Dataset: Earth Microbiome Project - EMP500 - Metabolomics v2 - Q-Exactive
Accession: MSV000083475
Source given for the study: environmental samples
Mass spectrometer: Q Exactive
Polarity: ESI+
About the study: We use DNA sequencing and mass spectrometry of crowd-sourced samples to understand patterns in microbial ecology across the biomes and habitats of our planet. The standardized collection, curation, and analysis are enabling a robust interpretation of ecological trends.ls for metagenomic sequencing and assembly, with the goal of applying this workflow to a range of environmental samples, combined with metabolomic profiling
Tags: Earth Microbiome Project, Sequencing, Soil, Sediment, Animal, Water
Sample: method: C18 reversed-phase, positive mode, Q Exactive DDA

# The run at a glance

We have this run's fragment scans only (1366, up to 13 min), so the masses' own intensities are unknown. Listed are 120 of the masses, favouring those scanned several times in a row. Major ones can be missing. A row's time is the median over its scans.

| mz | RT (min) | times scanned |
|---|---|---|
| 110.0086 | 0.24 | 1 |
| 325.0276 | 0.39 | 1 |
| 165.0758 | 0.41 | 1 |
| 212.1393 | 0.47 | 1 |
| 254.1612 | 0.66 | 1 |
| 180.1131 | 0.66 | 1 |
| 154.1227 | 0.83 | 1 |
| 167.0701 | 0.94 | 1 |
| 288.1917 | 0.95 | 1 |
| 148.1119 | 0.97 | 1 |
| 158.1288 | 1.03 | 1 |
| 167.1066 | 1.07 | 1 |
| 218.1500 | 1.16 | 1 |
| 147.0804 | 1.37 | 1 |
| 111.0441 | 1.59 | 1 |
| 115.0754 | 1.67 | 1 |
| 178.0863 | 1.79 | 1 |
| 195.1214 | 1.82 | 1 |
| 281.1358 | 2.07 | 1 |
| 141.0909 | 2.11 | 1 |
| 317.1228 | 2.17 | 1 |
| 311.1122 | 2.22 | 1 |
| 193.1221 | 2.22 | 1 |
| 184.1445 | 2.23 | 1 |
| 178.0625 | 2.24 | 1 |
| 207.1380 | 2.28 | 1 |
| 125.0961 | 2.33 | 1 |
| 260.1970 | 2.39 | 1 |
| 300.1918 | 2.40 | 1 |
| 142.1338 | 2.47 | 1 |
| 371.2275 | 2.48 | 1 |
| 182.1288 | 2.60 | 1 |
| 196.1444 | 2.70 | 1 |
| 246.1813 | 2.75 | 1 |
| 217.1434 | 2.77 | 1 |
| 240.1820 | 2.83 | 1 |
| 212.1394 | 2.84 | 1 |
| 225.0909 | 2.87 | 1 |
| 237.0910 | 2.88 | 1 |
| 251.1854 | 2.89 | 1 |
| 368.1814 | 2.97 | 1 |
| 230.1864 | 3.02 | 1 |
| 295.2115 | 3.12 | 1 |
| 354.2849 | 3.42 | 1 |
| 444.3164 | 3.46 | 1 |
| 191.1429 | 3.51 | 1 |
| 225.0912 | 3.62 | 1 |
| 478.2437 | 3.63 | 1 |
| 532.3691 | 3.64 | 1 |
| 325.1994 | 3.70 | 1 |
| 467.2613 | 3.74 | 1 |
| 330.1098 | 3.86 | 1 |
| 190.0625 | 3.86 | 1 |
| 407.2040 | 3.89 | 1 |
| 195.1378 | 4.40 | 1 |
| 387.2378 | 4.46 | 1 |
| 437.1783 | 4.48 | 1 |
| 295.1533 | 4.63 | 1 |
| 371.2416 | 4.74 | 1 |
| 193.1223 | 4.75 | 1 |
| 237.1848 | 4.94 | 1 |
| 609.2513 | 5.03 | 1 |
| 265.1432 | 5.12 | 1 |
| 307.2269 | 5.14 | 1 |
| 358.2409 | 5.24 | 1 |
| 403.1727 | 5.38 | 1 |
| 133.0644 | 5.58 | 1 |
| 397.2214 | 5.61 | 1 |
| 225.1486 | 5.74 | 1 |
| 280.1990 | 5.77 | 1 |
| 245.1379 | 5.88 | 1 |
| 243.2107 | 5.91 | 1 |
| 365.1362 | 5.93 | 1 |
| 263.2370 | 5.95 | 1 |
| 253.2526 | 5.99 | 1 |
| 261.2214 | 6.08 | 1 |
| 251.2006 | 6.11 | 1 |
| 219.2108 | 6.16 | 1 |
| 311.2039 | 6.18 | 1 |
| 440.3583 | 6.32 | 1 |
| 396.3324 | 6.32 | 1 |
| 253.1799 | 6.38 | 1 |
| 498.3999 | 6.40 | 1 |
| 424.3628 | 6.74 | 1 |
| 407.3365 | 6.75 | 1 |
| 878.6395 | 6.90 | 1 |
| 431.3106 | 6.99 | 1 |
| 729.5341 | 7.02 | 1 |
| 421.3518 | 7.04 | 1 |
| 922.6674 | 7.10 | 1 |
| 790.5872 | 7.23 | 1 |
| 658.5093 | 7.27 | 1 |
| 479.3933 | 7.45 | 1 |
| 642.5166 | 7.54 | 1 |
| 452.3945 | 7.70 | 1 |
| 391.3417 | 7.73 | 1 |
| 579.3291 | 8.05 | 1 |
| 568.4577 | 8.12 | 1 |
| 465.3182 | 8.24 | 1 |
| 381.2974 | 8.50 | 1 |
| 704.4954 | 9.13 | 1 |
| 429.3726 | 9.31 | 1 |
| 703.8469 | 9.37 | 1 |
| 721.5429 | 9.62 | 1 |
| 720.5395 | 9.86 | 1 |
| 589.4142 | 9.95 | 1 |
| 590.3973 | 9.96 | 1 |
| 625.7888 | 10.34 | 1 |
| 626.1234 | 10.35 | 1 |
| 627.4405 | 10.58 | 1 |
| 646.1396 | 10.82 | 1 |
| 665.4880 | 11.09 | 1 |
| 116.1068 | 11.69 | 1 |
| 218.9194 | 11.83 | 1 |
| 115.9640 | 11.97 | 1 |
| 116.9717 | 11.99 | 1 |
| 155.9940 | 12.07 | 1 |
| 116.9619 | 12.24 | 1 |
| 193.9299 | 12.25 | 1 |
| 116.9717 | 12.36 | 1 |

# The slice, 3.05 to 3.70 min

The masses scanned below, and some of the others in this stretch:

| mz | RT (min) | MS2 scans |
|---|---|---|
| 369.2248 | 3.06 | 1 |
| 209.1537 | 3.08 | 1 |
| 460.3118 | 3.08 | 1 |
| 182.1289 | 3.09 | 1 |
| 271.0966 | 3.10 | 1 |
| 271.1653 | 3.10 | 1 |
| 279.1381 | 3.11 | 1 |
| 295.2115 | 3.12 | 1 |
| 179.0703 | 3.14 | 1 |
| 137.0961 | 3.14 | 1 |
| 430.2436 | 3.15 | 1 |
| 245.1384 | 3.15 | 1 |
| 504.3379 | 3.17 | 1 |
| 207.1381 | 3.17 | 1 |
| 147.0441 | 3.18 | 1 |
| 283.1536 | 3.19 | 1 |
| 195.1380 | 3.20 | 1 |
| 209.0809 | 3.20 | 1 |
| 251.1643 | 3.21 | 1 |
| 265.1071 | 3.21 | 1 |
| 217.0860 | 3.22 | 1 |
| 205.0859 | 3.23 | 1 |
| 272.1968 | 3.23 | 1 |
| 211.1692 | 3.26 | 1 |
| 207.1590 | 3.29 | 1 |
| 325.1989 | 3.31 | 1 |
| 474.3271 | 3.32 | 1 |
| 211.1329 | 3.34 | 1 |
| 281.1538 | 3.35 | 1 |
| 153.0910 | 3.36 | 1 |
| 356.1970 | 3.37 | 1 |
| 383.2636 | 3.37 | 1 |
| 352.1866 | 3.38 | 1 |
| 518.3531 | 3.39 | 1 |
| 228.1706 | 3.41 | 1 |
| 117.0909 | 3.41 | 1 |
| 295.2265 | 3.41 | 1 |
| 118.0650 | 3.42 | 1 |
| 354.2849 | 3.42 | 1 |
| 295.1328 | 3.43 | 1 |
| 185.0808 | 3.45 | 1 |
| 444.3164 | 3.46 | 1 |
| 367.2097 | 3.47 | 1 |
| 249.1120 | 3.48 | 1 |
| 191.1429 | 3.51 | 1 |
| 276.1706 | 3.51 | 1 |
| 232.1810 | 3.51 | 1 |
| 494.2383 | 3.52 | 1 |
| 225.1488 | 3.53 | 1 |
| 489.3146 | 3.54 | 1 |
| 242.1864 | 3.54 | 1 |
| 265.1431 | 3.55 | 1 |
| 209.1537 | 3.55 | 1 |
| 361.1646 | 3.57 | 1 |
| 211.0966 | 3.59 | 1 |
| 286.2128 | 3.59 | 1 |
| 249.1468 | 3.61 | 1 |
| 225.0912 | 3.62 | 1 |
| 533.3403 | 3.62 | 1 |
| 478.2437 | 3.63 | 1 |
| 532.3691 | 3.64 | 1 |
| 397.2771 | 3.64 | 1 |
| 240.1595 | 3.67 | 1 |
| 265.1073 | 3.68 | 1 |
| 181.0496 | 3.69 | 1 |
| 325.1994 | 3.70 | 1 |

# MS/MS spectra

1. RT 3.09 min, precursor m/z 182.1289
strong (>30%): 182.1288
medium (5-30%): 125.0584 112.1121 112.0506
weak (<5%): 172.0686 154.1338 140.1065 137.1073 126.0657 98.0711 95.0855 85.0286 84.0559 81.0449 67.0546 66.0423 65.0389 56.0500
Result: Likely formula C9H15N3O ([M+H]+, ion C9H16N3O+).
Ranked candidates for C9H15N3O [M+H]+:
12% CCCCCC=C1N=C(N)NC1=O (in silico)
88% none of these
Fragment ions:
56.0500 = C3H6N+
65.0389 = C5H5+
67.0546 = C5H7+
81.0449 = C4H5N2+
84.0559 = C3H6N3+
95.0855 = C7H11+
98.0711 = C4H8N3+
112.0506 = C4H6N3O+
112.1121 = C7H14N+
125.0584 = C5H7N3O+•
126.0657 = C5H8N3O+
137.1073 = C8H13N2+
140.1065 = C8H14NO+
154.1338 = C8H16N3+
182.1288 = precursor

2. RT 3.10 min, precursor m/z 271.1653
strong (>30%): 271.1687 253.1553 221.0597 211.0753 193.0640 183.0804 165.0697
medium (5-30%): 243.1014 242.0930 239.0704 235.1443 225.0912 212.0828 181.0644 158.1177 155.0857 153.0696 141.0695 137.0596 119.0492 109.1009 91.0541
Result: Tentative composition C13H23N2O4+. The call may need more than this one scan. Some main peaks are unassigned, so the spectrum may be mixed.

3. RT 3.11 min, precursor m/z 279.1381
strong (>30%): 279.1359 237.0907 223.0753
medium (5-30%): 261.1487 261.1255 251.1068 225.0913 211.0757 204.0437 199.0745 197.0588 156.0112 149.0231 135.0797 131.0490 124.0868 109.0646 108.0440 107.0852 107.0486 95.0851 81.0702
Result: Mass differences fit C2H4 to 251.1068, C3H6 to 237.0907, C4H8 to 223.0753, C5H8 to 211.0757. Ranked ion formulas (unconfirmed): C19H19O2+ 0.94. Assuming C19H19O2+: fragments: 251.1068 C17H15O2+, 237.0907 C16H13O2+, 225.0913 C15H13O2+, 223.0753 C15H11O2+, 211.0757 C14H11O2+, 199.0745 C13H11O2+, 197.0588 C13H9O2+, 135.0797 C9H11O+, 131.0490 C9H7O+, 109.0646 C7H9O+, 107.0852 C8H11+, 107.0486 C7H7O+, 95.0851 C7H11+, 81.0702 C6H9+.

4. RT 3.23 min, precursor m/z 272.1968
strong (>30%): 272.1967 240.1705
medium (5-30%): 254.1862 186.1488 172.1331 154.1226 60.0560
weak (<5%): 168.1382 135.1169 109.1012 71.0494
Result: Likely formula C13H25N3O3 ([M+H]+, ion C13H26N3O3+).
Fragment ions:
154.1226 = C9H16NO+
168.1382 = C10H18NO+
172.1331 = C9H18NO2+
186.1488 = C10H20NO2+
240.1705 = C12H22N3O2+
254.1862 = C13H24N3O2+
272.1967 = precursor

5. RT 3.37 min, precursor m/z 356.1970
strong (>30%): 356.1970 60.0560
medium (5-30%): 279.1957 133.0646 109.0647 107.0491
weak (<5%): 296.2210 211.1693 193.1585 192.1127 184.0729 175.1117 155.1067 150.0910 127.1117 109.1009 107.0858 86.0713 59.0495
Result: Ranked ion formulas (unconfirmed): C20H26N3O3+ 0.71. The first would be C20H25N3O3 as [M+H]+. Assuming C20H26N3O3+: fragments: 175.1117 C12H15O+, 155.1067 C9H15O2+, 133.0646 C9H9O+, 109.0647 C7H9O+, 107.0491 C7H7O+, 59.0495 C3H7O+.

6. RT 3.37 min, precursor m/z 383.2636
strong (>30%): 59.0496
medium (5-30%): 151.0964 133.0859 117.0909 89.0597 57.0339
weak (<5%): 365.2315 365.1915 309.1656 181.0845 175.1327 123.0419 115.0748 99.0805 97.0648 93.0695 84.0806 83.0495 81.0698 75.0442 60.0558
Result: Likely formula C18H38O8 ([M+H]+, ion C18H39O8+). Class: Organooxygen compounds.
Fragment ions:
57.0339 = C3H5O+
59.0496 = C3H7O+
89.0597 = C4H9O2+
117.0909 = C6H13O2+
133.0859 = C6H13O3+
151.0964 = C6H15O4+

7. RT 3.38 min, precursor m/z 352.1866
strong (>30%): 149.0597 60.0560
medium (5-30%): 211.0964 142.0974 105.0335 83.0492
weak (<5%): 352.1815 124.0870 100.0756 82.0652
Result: Tentative composition C17H26N3O5+. Class: Benzene and substituted derivatives.
Fragment ions:
83.0492 = C5H7O+
100.0756 = C5H10NO+
105.0335 = C7H5O+
142.0974 = C6H12N3O+
149.0597 = C9H9O2+
211.0964 = C11H15O4+

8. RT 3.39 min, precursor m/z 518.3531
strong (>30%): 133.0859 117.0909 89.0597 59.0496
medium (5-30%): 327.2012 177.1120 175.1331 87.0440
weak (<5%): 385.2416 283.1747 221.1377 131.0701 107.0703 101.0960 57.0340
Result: Likely formula C23H48O11 ([M+NH4]+, ion C23H52NO11+). Class: Organooxygen compounds.
Ranked candidates for C23H48O11 [M+NH4]+:
16% CC(CO)OCC(C)OCC(C)OCCOCCOCCOCCOCCOCCOCCO (in silico)
84% none of these
Fragment ions:
57.0340 = C3H5O+
59.0496 = C3H7O+
87.0440 = C4H7O2+
89.0597 = C4H9O2+
117.0909 = C6H13O2+
131.0701 = C6H11O3+
133.0859 = C6H13O3+
175.1331 = C9H19O3+
177.1120 = C8H17O4+
327.2012 = C14H31O8+

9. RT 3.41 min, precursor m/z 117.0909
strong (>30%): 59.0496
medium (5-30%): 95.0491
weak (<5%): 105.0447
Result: Ion formula C6H13O2+; adduct and structure open.
Fragment ions:
59.0496 = C3H7O+

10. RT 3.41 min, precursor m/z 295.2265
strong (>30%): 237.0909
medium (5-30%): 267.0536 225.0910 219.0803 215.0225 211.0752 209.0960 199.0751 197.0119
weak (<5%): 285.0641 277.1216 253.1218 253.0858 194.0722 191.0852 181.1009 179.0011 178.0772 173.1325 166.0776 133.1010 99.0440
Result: Ion formula C18H31O3+; adduct and structure open. This scan alone may not settle the call. Some main peaks are unassigned, so the spectrum may be mixed.

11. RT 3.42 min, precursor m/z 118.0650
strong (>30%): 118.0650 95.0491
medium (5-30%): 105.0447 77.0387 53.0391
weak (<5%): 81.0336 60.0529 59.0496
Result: Tentative composition C8H8N+.

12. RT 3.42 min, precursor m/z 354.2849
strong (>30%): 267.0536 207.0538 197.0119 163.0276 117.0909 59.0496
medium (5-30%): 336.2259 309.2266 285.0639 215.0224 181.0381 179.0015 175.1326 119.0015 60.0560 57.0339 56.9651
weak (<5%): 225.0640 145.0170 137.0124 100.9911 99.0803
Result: Ion formula C17H40NO6+; adduct and structure open. This scan alone may not settle the call.

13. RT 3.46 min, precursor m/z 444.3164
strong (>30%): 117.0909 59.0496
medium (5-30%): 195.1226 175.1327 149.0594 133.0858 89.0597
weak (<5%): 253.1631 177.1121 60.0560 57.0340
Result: Likely formula C20H42O9 ([M+NH4]+, ion C20H46NO9+). Class: Organooxygen compounds.
Ranked candidates for C20H42O9 [M+NH4]+:
17% CC(CO)OCC(C)OCC(C)OCC(C)OCCOCCOCCOCCO (in silico)
3% CC(O)COC(C)COC(C)COC(C)COCCOCCOCCOCCO (in silico)
80% none of these
Fragment ions:
57.0340 = C3H5O+
59.0496 = C3H7O+
89.0597 = C4H9O2+
117.0909 = C6H13O2+
133.0858 = C6H13O3+
149.0594 = C9H9O2+
175.1327 = C9H19O3+
195.1226 = C8H19O5+

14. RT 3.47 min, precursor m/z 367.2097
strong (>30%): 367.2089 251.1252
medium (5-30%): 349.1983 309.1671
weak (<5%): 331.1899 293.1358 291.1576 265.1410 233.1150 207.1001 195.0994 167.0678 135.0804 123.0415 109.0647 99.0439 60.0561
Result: Likely formula C18H32O6 ([M+Na]+, ion C18H32NaO6+).
Fragment ions:
167.0678 = C7H12NaO3+
195.0994 = C9H16NaO3+
233.1150 = C12H18NaO3+
251.1252 = C12H20NaO4+
265.1410 = C13H22NaO4+
291.1576 = C15H24NaO4+
293.1358 = C14H22NaO5+
309.1671 = C15H26NaO5+
349.1983 = C18H30NaO5+
367.2089 = precursor

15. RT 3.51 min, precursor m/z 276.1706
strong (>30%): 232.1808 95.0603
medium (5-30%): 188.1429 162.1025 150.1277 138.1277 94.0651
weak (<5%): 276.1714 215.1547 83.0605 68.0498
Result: Ion formula C15H22N3O2+; adduct and structure open.
Ranked candidates for C15H21N3O2 [M+H]+:
12% CCCCCc1cccn1C(Cc1cnc[nH]1)C(=O)O (in silico)
88% none of these
Fragment ions:
94.0651 = C6H8N+
95.0603 = C5H7N2+
138.1277 = C9H16N+
150.1277 = C10H16N+
162.1025 = C9H12N3+
188.1429 = C13H18N+
232.1808 = C14H22N3+
276.1714 = precursor

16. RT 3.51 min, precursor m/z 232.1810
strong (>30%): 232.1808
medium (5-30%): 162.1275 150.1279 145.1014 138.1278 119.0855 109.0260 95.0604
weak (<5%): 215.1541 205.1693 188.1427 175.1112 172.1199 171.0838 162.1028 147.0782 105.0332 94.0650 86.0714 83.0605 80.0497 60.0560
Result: Tentative composition C14H22N3+.
Fragment ions:
80.0497 = C5H6N+
94.0650 = C6H8N+
95.0604 = C5H7N2+
119.0855 = C9H11+
138.1278 = C9H16N+
145.1014 = C11H13+
147.0782 = C8H9N3+•
150.1279 = C10H16N+
162.1028 = C9H12N3+
162.1275 = C11H16N+
188.1427 = C13H18N+
205.1693 = C13H21N2+
215.1541 = C14H19N2+
232.1808 = precursor

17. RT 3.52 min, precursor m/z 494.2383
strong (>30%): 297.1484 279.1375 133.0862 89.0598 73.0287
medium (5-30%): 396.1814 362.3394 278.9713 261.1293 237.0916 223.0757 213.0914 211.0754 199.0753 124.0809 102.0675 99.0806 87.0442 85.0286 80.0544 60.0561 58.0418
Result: Likely formula C25H32O9 ([M+NH4]+, ion C25H36NO9+).
Fragment ions:
73.0287 = C3H5O2+
85.0286 = C4H5O2+
87.0442 = C4H7O2+
89.0598 = C4H9O2+
99.0806 = C6H11O+
133.0862 = C6H13O3+
199.0753 = C13H11O2+
211.0754 = C14H11O2+
213.0914 = C14H13O2+
223.0757 = C15H11O2+
237.0916 = C16H13O2+
297.1484 = C19H21O3+
396.1814 = C23H26NO5+

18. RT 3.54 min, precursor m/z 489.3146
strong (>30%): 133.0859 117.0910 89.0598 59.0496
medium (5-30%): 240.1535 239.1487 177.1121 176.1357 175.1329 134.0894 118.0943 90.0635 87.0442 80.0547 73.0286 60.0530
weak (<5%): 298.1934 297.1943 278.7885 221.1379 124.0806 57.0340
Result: Fragments with one fitting formula: 133.0859 C6H13O3+, 117.0910 C6H13O2+, 89.0598 C4H9O2+, 87.0442 C4H7O2+, 73.0286 C3H5O2+, 59.0496 C3H7O+. Possible markers: 133.0859 (polyethylene glycol unit), 89.0598 (polyethylene glycol unit).

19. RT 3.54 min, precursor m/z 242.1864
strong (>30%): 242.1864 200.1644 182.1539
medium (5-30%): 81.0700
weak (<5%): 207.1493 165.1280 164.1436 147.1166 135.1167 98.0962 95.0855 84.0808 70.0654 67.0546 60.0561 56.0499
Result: Ion formula C12H24N3O2+; adduct and structure open. Class: Carboxylic acids and derivatives. This scan alone may not settle the call.
Fragment ions:
56.0499 = C3H6N+
81.0700 = C6H9+
147.1166 = C11H15+
182.1539 = C11H20NO+
200.1644 = C11H22NO2+
242.1864 = precursor

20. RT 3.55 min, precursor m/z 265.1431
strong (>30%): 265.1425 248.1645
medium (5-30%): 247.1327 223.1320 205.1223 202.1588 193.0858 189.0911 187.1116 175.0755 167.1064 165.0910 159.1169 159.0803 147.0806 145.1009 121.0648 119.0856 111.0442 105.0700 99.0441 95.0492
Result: Ion formula C15H21O4+; adduct and structure open.
Ranked candidates:
16% artemisinin, CC1CCC2C(C)C(=O)OC3OC4(C)CCC1C32OO4 as [M+H-H2O]+
3% 3-Deoxy-11,13-dihydroisosecotanapartholide, CC(=O)CCC1C(C)C(=O)OC1C1=C(C)CCC1=O as [M+H]+
81% none of these
Fragment ions:
95.0492 = C6H7O+
99.0441 = C5H7O2+
105.0700 = C8H9+
111.0442 = C6H7O2+
119.0856 = C9H11+
121.0648 = C8H9O+
145.1009 = C11H13+
147.0806 = C10H11O+
159.0803 = C11H11O+
159.1169 = C12H15+
165.0910 = C10H13O2+
167.1064 = C10H15O2+
175.0755 = C11H11O2+
187.1116 = C13H15O+
189.0911 = C12H13O2+
193.0858 = C11H13O3+
205.1223 = C13H17O2+
223.1320 = C13H19O3+
247.1327 = C15H19O3+
265.1425 = precursor

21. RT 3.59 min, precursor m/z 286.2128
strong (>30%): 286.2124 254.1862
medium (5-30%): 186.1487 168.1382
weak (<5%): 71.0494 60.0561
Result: Tentative composition C14H28N3O3+. This scan alone may not settle the call.
Fragment ions:
71.0494 = C4H7O+
168.1382 = C10H18NO+
186.1487 = C10H20NO2+
254.1862 = C13H24N3O2+
286.2124 = precursor

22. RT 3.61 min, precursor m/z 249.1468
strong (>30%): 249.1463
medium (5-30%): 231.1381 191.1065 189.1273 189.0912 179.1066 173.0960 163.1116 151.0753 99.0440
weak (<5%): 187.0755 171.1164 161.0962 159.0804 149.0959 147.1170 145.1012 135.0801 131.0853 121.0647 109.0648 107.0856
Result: Fragments with one fitting formula: 171.1164 C13H15+, 163.1116 C11H15O+, 151.0753 C9H11O2+, 149.0959 C10H13O+, 147.1170 C11H15+, 145.1012 C11H13+, 135.0801 C9H11O+, 131.0853 C10H11+, 121.0647 C8H9O+, 109.0648 C7H9O+, 107.0856 C8H11+, 99.0440 C5H7O2+.

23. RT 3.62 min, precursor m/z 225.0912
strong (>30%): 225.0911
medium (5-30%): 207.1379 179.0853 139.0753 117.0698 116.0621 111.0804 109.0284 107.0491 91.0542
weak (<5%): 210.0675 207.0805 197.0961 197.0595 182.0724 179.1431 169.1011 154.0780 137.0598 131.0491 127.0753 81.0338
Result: Ion formula C15H13O2+; adduct and structure open.
Fragment ions:
81.0338 = C5H5O+
91.0542 = C7H7+
107.0491 = C7H7O+
109.0284 = C6H5O2+
116.0621 = C9H8+•
117.0698 = C9H9+
131.0491 = C9H7O+
137.0598 = C8H9O2+
154.0780 = C12H10+•
169.1011 = C13H13+
179.0853 = C14H11+
182.0724 = C13H10O+•
197.0595 = C13H9O2+
197.0961 = C14H13O+
207.0805 = C15H11O+
210.0675 = C14H10O2+•
225.0911 = precursor

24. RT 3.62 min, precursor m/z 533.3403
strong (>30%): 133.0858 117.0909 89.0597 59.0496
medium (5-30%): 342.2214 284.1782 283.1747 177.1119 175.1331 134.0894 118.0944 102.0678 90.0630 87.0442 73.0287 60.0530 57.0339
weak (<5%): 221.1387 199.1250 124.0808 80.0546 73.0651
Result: Fragments with one fitting formula: 133.0858 C6H13O3+, 117.0909 C6H13O2+, 89.0597 C4H9O2+, 87.0442 C4H7O2+, 73.0287 C3H5O2+, 59.0496 C3H7O+, 57.0339 C3H5O+. Possible markers: 133.0858 (polyethylene glycol unit), 89.0597 (polyethylene glycol unit).

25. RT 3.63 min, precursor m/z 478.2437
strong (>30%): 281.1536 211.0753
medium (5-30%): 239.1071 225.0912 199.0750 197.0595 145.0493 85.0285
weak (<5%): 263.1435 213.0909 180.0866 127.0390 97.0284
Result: Ranked ion formulas (unconfirmed): C25H36NO8+ 0.90. Assuming C25H36NO8+: fragment formulas: 281.1536 C19H21O2+, 239.1071 C16H15O2+, 225.0912 C15H13O2+, 211.0753 C14H11O2+, 199.0750 C13H11O2+, 197.0595 C13H9O2+, 145.0493 C6H9O4+, 85.0285 C4H5O2+.

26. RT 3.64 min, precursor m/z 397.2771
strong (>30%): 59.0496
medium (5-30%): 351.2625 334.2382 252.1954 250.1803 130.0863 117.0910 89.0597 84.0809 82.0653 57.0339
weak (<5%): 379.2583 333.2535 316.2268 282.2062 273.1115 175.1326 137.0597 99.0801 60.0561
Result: Fragments with one fitting formula: 130.0863 C6H12NO2+, 117.0910 C6H13O2+, 89.0597 C4H9O2+, 84.0809 C5H10N+, 82.0653 C5H8N+, 59.0496 C3H7O+, 57.0339 C3H5O+. Possible markers: 84.0809 (lysine or pipecolate immonium).

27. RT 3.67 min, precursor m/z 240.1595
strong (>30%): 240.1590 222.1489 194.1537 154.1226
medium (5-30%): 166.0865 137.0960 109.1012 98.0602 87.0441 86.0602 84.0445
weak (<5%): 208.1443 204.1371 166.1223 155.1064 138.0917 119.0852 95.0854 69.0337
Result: Ion formula C13H22NO3+; adduct and structure open.
Fragment ions:
84.0445 = C4H6NO+
86.0602 = C4H8NO+
87.0441 = C4H7O2+
98.0602 = C5H8NO+
109.1012 = C8H13+
137.0960 = C9H13O+
154.1226 = C9H16NO+
166.0865 = C9H12NO2+
194.1537 = C12H20NO+
222.1489 = C13H20NO2+
240.1590 = precursor

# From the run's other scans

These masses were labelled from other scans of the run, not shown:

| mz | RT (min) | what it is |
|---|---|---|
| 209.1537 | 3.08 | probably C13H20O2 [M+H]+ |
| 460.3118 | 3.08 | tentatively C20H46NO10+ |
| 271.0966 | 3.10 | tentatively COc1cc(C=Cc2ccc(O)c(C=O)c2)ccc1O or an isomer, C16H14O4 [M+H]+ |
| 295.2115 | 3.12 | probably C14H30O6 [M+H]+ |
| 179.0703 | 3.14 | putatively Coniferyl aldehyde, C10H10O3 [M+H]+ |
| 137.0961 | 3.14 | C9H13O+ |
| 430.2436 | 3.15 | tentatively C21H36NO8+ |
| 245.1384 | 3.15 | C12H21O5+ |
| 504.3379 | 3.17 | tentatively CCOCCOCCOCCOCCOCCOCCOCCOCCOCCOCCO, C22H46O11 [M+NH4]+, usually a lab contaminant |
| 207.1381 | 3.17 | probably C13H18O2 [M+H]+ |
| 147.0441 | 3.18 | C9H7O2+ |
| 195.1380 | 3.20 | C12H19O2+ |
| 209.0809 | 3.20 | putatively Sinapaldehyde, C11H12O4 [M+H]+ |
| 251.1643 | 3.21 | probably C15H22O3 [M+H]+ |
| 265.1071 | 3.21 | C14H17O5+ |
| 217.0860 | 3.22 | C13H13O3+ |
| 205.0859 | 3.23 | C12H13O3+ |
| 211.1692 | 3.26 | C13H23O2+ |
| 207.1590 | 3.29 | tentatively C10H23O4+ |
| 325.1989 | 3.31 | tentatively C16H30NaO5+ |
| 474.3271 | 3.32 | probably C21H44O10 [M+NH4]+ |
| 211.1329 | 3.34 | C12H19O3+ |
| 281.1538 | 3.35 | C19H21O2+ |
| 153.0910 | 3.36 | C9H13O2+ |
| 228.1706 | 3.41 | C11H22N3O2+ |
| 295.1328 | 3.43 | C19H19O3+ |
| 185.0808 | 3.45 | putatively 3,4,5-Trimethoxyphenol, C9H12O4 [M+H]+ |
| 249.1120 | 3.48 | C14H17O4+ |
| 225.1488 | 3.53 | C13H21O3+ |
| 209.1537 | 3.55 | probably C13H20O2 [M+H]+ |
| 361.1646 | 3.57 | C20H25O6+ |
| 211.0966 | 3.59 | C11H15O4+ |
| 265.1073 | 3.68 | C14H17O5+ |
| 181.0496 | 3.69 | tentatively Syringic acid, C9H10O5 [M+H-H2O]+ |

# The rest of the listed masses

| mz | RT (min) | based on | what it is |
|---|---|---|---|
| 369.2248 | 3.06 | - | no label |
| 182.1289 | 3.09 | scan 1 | probably C9H15N3O [M+H]+ |
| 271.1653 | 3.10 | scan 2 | tentatively C13H23N2O4+ (the spectrum may be mixed) |
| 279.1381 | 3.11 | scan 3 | no label |
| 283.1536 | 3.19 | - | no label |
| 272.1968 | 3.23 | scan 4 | probably C13H25N3O3 [M+H]+ |
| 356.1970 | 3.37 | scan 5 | no label |
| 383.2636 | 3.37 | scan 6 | probably C18H38O8 [M+H]+ |
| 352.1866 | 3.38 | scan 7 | tentatively C17H26N3O5+ |
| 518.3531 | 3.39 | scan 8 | probably C23H48O11 [M+NH4]+ |
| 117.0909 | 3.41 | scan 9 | C6H13O2+ |
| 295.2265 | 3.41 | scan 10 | probably C18H31O3+ (the spectrum may be mixed) |
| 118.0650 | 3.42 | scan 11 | tentatively C8H8N+ |
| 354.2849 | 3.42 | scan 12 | probably C17H40NO6+ |
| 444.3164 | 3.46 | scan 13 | probably C20H42O9 [M+NH4]+ |
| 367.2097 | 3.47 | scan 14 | probably C18H32O6 [M+Na]+ |
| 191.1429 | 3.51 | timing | probably [M+H-H2O]+ of the molecule that gives 209.1537 (C13H20O2) |
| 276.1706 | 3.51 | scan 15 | C15H22N3O2+ |
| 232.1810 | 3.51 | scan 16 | tentatively C14H22N3+ |
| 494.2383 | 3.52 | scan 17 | probably C25H32O9 [M+NH4]+ |
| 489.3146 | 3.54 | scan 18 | no label |
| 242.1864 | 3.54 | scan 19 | probably C12H24N3O2+ |
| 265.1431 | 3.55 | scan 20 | C15H21O4+ |
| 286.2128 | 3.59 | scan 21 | tentatively C14H28N3O3+ |
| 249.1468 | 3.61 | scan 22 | no label |
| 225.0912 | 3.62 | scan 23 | C15H13O2+ |
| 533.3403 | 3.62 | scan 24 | no label |
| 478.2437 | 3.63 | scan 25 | no label |
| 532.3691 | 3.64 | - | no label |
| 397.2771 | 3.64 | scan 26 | no label |
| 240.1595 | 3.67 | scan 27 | C13H22NO3+ |
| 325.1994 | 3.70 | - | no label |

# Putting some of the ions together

- At 3.55 min, 2 masses probably come from one molecule, C13H20O2: 209.1537 [M+H]+ and 191.1429 [M+H-H2O]+.